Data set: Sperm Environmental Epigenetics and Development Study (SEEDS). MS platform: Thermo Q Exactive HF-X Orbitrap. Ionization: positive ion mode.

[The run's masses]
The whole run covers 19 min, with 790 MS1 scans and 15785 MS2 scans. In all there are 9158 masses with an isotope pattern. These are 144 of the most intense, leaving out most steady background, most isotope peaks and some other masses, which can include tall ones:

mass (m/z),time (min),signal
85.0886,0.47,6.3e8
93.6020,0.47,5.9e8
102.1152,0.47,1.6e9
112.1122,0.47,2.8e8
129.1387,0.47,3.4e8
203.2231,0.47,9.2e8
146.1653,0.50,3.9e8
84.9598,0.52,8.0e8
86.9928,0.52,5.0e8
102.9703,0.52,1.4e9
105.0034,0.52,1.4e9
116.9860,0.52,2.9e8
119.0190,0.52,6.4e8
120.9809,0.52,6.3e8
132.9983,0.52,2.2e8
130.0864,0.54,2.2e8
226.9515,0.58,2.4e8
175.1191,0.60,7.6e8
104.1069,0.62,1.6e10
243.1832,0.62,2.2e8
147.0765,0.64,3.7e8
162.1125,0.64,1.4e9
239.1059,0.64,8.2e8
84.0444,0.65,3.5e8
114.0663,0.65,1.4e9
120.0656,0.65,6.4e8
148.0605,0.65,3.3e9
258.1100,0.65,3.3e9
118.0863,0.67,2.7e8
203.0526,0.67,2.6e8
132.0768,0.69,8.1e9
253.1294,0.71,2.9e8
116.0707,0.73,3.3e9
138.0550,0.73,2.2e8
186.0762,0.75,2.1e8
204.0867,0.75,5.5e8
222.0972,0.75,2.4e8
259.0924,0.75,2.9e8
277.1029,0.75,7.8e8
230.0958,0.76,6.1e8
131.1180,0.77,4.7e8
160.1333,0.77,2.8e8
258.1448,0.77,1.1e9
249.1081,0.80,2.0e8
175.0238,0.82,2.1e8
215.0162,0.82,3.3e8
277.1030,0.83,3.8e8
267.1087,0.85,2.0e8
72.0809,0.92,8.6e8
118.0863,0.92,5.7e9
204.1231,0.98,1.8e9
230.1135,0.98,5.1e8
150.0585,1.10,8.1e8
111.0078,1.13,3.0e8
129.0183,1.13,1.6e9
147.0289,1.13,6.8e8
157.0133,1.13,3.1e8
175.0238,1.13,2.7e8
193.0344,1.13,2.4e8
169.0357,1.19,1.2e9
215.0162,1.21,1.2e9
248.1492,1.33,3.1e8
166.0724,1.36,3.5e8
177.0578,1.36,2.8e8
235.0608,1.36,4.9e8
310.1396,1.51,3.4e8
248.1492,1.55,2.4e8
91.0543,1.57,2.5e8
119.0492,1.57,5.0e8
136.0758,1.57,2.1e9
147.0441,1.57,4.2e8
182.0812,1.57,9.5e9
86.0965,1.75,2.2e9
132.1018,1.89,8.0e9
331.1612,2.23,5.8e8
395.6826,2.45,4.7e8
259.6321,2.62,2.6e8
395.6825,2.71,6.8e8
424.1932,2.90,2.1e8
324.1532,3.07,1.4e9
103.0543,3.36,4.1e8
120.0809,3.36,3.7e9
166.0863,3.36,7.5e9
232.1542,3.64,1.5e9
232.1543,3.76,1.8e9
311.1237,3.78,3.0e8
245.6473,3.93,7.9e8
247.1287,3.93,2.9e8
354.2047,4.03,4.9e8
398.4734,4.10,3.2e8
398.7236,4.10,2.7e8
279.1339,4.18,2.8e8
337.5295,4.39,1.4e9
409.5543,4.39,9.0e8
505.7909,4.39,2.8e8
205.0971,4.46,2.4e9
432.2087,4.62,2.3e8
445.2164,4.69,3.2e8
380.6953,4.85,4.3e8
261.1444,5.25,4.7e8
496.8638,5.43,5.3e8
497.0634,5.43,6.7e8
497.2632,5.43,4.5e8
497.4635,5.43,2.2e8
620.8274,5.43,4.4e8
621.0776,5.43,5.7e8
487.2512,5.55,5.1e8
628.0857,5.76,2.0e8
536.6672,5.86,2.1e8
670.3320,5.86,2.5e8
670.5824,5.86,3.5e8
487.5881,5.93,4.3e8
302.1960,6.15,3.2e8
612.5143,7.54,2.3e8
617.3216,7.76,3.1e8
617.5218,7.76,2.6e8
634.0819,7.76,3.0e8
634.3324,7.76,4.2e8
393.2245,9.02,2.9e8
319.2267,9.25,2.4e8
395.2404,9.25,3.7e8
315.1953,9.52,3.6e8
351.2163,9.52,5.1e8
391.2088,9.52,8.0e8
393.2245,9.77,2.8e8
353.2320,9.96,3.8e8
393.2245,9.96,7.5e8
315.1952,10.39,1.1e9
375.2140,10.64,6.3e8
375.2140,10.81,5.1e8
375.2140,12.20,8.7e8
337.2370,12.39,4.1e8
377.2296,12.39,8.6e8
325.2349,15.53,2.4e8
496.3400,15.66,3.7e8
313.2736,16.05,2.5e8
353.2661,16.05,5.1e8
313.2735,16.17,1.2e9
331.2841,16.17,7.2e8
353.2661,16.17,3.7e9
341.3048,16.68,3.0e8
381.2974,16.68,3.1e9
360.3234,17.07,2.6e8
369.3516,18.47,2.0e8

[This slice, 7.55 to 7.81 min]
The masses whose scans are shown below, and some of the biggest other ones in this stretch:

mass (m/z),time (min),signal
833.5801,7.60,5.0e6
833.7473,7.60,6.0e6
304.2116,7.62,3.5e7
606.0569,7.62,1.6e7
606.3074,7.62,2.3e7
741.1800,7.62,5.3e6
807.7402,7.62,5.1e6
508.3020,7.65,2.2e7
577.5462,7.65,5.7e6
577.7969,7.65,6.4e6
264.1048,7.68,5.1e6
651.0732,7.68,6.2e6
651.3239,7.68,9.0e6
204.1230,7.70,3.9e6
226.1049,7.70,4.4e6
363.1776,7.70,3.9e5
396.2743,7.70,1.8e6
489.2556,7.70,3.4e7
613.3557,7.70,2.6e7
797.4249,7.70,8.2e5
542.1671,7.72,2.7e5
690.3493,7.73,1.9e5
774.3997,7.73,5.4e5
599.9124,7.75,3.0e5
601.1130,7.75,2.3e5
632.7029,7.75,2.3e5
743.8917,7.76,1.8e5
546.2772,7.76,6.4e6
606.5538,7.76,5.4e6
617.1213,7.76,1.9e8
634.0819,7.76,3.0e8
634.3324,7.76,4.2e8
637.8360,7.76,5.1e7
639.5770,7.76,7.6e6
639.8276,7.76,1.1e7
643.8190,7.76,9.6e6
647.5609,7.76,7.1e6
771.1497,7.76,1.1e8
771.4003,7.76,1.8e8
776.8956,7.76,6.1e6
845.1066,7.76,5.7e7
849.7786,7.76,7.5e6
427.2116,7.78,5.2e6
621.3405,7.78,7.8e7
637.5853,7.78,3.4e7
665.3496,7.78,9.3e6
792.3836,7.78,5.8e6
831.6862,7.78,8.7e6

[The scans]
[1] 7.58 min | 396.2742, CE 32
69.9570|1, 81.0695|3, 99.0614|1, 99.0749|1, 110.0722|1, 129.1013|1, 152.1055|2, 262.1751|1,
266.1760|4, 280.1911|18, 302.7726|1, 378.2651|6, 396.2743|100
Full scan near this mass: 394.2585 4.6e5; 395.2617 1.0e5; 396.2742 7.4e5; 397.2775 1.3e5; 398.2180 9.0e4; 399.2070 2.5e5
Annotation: Ion formula probably C22H38NO5+. (p = 0.66).
Annotated peaks: 81.0695 = C6H9+; 266.1760 = C15H24NO3+; 280.1911 = C16H26NO3+; 378.2651 = C22H36NO4+ loss of H2O; 396.2743 = C22H38NO5+ (precursor)

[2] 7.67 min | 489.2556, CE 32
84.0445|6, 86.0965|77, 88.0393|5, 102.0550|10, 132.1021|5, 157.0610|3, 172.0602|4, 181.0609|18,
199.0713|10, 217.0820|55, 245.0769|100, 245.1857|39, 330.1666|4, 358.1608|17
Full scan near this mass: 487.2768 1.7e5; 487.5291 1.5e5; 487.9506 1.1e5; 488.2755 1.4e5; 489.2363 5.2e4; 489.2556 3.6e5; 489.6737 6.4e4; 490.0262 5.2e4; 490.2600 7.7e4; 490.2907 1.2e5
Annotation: Likely formula C21H36N4O9 ([M+H]+, ion C21H37N4O9+). (p = 1.00).
Annotated peaks: 84.0445 = C4H6NO+; 86.0965 = C5H12N+; 88.0393 = C3H6NO2+; 102.0550 = C4H8NO2+; 132.1021 = C6H14NO2+; 181.0609 = C8H9N2O3+; 199.0713 = C8H11N2O4+; 217.0820 = C8H13N2O5+; 245.0769 = C9H13N2O6+; 245.1857 = C12H25N2O3+; 358.1608 = C15H24N3O7+

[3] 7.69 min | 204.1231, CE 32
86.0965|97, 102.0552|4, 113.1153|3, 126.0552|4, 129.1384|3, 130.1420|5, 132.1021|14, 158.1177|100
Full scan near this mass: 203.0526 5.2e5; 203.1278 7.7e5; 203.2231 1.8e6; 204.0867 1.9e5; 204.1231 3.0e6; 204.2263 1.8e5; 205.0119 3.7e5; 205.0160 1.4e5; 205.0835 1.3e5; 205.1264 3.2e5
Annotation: The ion is C9H18NO4+. (p = 1.00).
Annotated peaks: 86.0965 = C5H12N+; 102.0552 = C4H8NO2+; 132.1021 = C6H14NO2+ loss of C3H4O2; 158.1177 = C8H16NO2+ loss of CH2O2

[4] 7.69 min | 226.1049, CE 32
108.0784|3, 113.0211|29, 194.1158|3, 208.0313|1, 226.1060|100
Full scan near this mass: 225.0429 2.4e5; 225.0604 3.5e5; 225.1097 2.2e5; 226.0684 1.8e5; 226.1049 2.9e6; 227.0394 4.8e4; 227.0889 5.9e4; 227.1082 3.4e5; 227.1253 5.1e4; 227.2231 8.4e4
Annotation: Likely formula C9H17NO4 ([M+Na]+, ion C9H17NNaO4+). (p = 0.99).
Ranked candidates for C9H17NO4 [M+Na]+: N-Lactoyl-leucine (N-Lac-Leu), CC(C)CC(NC(=O)C(C)O)C(=O)O: 0.15; not listed: 0.85
Annotated peaks: 108.0784 = C5H11NNa+; 113.0211 = C3H6NaO3+; 226.1060 = C9H17NNaO4+ (precursor)

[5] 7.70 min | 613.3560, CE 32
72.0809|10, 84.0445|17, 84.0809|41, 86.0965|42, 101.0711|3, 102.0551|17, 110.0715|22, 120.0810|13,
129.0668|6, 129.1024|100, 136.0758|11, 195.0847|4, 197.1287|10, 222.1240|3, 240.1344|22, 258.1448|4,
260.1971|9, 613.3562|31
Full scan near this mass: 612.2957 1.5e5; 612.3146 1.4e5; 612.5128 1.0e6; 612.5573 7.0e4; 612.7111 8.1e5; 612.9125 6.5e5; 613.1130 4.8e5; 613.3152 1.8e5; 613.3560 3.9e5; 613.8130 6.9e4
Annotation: Ion formula probably C28H49N6O9+. (p = 0.78) The spectrum may be mixed.
Annotated peaks: 72.0809 = C4H10N+; 84.0445 = C4H6NO+; 84.0809 = C5H10N+; 86.0965 = C5H12N+; 102.0551 = C4H8NO2+; 110.0715 = C5H8N3+; 120.0810 = C8H10N+; 129.0668 = C5H9N2O2+; 129.1024 = C6H13N2O+; 136.0758 = C8H10NO+; 197.1287 = C10H17N2O2+; 240.1344 = C11H18N3O3+; 260.1971 = C12H26N3O3+; 613.3562 = C28H49N6O9+ (precursor)

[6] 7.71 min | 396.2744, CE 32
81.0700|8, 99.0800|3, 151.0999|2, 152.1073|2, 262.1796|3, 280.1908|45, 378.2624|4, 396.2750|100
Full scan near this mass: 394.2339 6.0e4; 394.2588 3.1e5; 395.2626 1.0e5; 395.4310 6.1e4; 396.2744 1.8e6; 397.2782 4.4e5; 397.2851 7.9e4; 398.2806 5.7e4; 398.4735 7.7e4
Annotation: Ion formula probably C22H38NO5+. (p = 0.66).
Annotated peaks: 81.0700 = C6H9+; 99.0800 = C6H11O+; 262.1796 = C16H24NO2+; 280.1908 = C16H26NO3+; 396.2750 = C22H38NO5+ (precursor)

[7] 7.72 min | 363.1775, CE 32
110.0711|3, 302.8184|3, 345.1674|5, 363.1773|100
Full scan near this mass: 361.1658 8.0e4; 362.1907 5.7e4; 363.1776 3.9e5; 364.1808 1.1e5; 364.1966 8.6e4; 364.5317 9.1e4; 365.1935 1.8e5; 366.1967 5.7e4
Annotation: Ion formula probably C18H28NaO6+. This scan alone may not settle the call. (p = 0.69).
Annotated peaks: 345.1674 = C18H26NaO5+ loss of H2O; 363.1773 = C18H28NaO6+ (precursor)

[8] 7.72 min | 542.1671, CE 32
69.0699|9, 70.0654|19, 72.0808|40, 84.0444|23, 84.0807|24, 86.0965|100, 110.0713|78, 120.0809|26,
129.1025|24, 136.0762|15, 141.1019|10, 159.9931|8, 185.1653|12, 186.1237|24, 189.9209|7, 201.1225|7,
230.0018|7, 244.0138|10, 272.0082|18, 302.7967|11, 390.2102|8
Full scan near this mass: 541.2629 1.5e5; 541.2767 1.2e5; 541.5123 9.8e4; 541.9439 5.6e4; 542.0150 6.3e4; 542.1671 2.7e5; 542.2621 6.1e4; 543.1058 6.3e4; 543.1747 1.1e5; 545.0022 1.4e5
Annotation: Small ions: 136.0762 C8H10NO+, 129.1025 C6H13N2O+, 120.0809 C8H10N+, 110.0713 C5H8N3+, 86.0965 C5H12N+, 84.0807 C5H10N+, 84.0444 C4H6NO+, 72.0808 C4H10N+, 70.0654 C4H8N+, 69.0699 C5H9+. The spectrum may be mixed.

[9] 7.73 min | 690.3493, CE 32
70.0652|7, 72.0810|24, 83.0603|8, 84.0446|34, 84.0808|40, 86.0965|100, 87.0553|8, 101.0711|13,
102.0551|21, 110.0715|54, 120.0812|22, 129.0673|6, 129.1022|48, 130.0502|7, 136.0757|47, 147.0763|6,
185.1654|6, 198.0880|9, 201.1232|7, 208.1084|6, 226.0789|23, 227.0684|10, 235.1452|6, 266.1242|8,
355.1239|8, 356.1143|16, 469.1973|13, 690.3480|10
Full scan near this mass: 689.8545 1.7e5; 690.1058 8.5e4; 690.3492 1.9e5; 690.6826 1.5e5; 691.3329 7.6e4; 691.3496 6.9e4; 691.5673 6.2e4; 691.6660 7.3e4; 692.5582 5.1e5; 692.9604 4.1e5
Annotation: Ion formula probably C29H52N7O10S+. This spectrum alone may not be enough to confirm it. (p = 0.79) The spectrum may be mixed.
Annotated peaks: 70.0652 = C4H8N+; 72.0810 = C4H10N+; 83.0603 = C4H7N2+; 84.0446 = C4H6NO+; 84.0808 = C5H10N+; 86.0965 = C5H12N+; 87.0553 = C3H7N2O+; 101.0711 = C4H9N2O+; 102.0551 = C4H8NO2+; 110.0715 = C5H8N3+; 120.0812 = C8H10N+; 129.1022 = C6H13N2O+; 130.0502 = C5H8NO3+; 136.0757 = C8H10NO+; 147.0763 = C5H11N2O3+; 185.1654 = C10H21N2O+; 198.0880 = C8H12N3O3+; 201.1232 = C9H17N2O3+; 208.1084 = C10H14N3O2+; 235.1452 = C13H19N2O2+; 469.1973 = C17H33N4O9S+; 690.3480 = C29H52N7O10S+ (precursor)

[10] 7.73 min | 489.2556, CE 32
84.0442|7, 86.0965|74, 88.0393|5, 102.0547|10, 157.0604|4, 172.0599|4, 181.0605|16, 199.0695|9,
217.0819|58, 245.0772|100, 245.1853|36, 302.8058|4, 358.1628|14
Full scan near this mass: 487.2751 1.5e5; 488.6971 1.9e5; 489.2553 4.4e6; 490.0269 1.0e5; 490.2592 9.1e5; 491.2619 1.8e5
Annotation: Likely formula C21H36N4O9 ([M+H]+, ion C21H37N4O9+). (p = 1.00).
Annotated peaks: 84.0442 = C4H6NO+; 86.0965 = C5H12N+; 88.0393 = C3H6NO2+; 102.0547 = C4H8NO2+; 181.0605 = C8H9N2O3+; 217.0819 = C8H13N2O5+; 245.0772 = C9H13N2O6+; 245.1853 = C12H25N2O3+

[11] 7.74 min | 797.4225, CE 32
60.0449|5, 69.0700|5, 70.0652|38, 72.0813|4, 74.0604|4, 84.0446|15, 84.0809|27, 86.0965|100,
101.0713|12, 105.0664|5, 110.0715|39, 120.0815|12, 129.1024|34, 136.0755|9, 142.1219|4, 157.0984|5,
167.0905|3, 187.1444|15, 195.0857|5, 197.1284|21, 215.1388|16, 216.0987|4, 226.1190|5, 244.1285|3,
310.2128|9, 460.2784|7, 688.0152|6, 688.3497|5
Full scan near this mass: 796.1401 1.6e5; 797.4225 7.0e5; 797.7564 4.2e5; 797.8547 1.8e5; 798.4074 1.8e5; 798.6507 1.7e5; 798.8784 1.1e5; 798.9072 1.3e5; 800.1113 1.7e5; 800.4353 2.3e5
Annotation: Small ions: 136.0755 C8H10NO+, 129.1024 C6H13N2O+, 110.0715 C5H8N3+, 105.0664 C3H9N2O2+, 101.0713 C4H9N2O+, 86.0965 C5H12N+, 84.0809 C5H10N+, 84.0446 C4H6NO+, 70.0652 C4H8N+, 69.0700 C5H9+.

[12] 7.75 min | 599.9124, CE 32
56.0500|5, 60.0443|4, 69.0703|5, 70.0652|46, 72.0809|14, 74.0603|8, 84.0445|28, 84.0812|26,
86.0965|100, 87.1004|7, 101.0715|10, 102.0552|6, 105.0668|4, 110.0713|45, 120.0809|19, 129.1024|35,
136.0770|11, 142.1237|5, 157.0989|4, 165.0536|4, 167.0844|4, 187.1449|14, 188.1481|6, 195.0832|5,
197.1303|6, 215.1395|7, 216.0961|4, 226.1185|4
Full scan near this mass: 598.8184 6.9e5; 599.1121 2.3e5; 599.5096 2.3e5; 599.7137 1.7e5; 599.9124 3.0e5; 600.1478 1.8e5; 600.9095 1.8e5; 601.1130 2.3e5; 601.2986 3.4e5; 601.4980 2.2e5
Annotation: Small ions: 129.1024 C6H13N2O+, 120.0809 C8H10N+, 110.0713 C5H8N3+, 102.0552 C4H8NO2+, 101.0715 C4H9N2O+, 86.0965 C5H12N+, 84.0812 C5H10N+, 84.0445 C4H6NO+, 74.0603 C3H8NO+, 72.0809 C4H10N+, 70.0652 C4H8N+, 69.0703 C5H9+. The spectrum may be mixed.

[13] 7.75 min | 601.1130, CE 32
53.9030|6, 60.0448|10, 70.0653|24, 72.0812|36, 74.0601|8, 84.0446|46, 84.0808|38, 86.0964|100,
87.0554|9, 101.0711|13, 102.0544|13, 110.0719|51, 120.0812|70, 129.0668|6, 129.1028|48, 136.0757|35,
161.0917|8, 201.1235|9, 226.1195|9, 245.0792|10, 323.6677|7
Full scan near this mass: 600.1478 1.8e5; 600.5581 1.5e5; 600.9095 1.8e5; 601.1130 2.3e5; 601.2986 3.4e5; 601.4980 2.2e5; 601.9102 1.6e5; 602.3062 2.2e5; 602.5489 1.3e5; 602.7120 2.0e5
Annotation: Small ions: 161.0917 C6H13N2O3+, 136.0757 C8H10NO+, 129.1028 C6H13N2O+, 120.0812 C8H10N+, 101.0711 C4H9N2O+, 87.0554 C3H7N2O+, 86.0964 C5H12N+, 84.0808 C5H10N+, 84.0446 C4H6NO+, 74.0601 C3H8NO+, 72.0812 C4H10N+, 70.0653 C4H8N+, 60.0448 C2H6NO+. The spectrum may be mixed.

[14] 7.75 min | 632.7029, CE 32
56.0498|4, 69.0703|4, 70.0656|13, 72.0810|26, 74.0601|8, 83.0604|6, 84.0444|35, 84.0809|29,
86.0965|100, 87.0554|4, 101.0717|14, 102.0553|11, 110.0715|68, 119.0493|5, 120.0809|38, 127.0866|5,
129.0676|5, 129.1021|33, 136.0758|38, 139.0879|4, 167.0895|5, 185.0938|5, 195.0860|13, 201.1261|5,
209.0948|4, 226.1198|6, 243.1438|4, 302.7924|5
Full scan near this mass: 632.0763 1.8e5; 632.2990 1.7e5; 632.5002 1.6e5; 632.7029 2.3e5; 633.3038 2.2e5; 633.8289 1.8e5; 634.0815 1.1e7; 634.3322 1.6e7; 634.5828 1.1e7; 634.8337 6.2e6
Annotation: Small ions: 136.0758 C8H10NO+, 129.1021 C6H13N2O+, 127.0866 C6H11N2O+, 120.0809 C8H10N+, 110.0715 C5H8N3+, 102.0553 C4H8NO2+, 86.0965 C5H12N+, 84.0809 C5H10N+, 84.0444 C4H6NO+, 83.0604 C4H7N2+, 74.0601 C3H8NO+, 72.0810 C4H10N+, 70.0656 C4H8N+. The spectrum may be mixed.

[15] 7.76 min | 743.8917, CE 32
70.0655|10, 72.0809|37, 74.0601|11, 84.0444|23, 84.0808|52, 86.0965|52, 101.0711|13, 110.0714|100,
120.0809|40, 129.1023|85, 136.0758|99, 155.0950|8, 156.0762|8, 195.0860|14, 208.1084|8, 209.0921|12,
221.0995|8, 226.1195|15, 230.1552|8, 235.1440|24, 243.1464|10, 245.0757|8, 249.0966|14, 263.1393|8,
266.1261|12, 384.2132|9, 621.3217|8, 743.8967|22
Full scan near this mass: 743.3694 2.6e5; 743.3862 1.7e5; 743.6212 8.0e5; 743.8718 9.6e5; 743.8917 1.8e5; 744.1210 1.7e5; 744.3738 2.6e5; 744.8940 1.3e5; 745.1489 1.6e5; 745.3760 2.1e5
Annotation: Small ions: 136.0758 C8H10NO+, 129.1023 C6H13N2O+, 120.0809 C8H10N+, 110.0714 C5H8N3+, 101.0711 C4H9N2O+, 86.0965 C5H12N+, 84.0808 C5H10N+, 84.0444 C4H6NO+, 74.0601 C3H8NO+, 72.0809 C4H10N+, 70.0655 C4H8N+. The spectrum may be mixed.

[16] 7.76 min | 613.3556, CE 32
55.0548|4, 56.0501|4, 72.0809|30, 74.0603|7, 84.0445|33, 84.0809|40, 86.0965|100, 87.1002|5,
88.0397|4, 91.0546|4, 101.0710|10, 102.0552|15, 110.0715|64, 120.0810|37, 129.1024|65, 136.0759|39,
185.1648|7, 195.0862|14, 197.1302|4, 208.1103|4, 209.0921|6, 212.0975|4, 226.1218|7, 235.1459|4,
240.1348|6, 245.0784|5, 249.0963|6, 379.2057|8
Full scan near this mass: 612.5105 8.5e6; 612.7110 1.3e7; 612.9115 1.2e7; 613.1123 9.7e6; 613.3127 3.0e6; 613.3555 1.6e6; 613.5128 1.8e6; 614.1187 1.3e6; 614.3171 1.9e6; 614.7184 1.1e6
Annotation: Likely formula C28H48N6O9 ([M+H]+, ion C28H49N6O9+). This scan alone may not settle the call. (p = 0.73) The spectrum may be mixed.
Annotated peaks: 55.0548 = C4H7+; 56.0501 = C3H6N+; 72.0809 = C4H10N+; 74.0603 = C3H8NO+; 84.0445 = C4H6NO+; 84.0809 = C5H10N+; 86.0965 = C5H12N+; 88.0397 = C3H6NO2+; 91.0546 = C7H7+; 101.0710 = C4H9N2O+; 102.0552 = C4H8NO2+; 110.0715 = C5H8N3+; 120.0810 = C8H10N+; 129.1024 = C6H13N2O+; 136.0759 = C8H10NO+; 185.1648 = C10H21N2O+; 195.0862 = C7H15O6+; 209.0921 = C10H13N2O3+; 240.1348 = C11H18N3O3+; 245.0784 = C10H9N6O2+; 249.0963 = C10H17O7+

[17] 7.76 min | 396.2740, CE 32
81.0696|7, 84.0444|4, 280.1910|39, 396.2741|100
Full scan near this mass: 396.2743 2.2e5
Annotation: The ion is C22H38NO5+. (p = 0.91).
Ranked candidates for C22H37NO5 [M+H]+: CCCCNC1C(O)C2OC3(CCCCC3)OC2C2OC3(CCCCC3)OC12: 0.37; CC(C)CNC1C(O)C2OC3(CCCCC3)OC2C2OC3(CCCCC3)OC12: 0.16; not listed: 0.47
Annotated peaks: 81.0696 = C6H9+; 84.0444 = C4H6NO+; 280.1910 = C16H26NO3+; 396.2741 = C22H38NO5+ (precursor)

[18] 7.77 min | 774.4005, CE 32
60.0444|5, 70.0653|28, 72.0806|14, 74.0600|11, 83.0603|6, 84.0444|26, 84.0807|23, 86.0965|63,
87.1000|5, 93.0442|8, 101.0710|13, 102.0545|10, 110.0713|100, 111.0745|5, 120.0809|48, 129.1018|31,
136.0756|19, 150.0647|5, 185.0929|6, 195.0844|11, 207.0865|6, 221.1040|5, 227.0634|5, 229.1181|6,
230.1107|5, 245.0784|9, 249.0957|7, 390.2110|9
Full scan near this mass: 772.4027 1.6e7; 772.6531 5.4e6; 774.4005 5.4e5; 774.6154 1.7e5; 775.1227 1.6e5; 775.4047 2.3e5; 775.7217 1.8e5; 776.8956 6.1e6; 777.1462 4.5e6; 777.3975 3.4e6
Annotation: Small ions: 136.0756 C8H10NO+, 120.0809 C8H10N+, 110.0713 C5H8N3+, 102.0545 C4H8NO2+, 101.0710 C4H9N2O+, 86.0965 C5H12N+, 84.0807 C5H10N+, 84.0444 C4H6NO+, 83.0603 C4H7N2+, 74.0600 C3H8NO+, 72.0806 C4H10N+, 70.0653 C4H8N+, 60.0444 C2H6NO+.

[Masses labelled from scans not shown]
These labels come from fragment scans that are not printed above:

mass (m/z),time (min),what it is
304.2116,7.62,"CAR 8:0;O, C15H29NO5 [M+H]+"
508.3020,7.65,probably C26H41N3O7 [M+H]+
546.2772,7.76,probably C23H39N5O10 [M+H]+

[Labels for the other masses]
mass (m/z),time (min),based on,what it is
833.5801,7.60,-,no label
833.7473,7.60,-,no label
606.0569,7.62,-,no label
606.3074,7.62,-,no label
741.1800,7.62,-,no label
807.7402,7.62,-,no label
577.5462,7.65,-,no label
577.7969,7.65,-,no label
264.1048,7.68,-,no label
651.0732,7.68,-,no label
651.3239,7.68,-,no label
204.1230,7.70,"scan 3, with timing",probably [M+H]+ of the molecule that gives 226.1049 (C9H17NO4)
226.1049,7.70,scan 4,probably C9H17NO4 [M+Na]+
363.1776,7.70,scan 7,tentatively C18H28NaO6+
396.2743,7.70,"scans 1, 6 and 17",tentatively C22H38NO5+
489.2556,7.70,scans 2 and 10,probably C21H36N4O9 [M+H]+
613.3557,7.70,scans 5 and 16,probably C28H48N6O9 [M+H]+ (the spectrum may be mixed)
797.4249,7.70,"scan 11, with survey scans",probably an isotope peak of 797.0910
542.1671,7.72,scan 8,no label
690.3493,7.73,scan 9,tentatively C29H52N7O10S+ (the spectrum may be mixed)
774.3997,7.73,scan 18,no label
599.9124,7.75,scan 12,no label
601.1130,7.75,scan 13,no label
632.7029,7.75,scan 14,no label
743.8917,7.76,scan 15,no label
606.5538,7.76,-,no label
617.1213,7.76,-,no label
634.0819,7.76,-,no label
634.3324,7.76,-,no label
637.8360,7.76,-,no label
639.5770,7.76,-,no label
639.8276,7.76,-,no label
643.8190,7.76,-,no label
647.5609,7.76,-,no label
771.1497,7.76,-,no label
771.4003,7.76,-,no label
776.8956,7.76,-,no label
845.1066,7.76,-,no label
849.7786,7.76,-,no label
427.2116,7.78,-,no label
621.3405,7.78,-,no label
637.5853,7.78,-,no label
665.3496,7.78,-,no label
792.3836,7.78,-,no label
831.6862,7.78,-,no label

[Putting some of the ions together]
- At 7.70 min, 2 masses probably come from one molecule, C9H17NO4: 226.1049 [M+Na]+ and 204.1230 [M+H]+.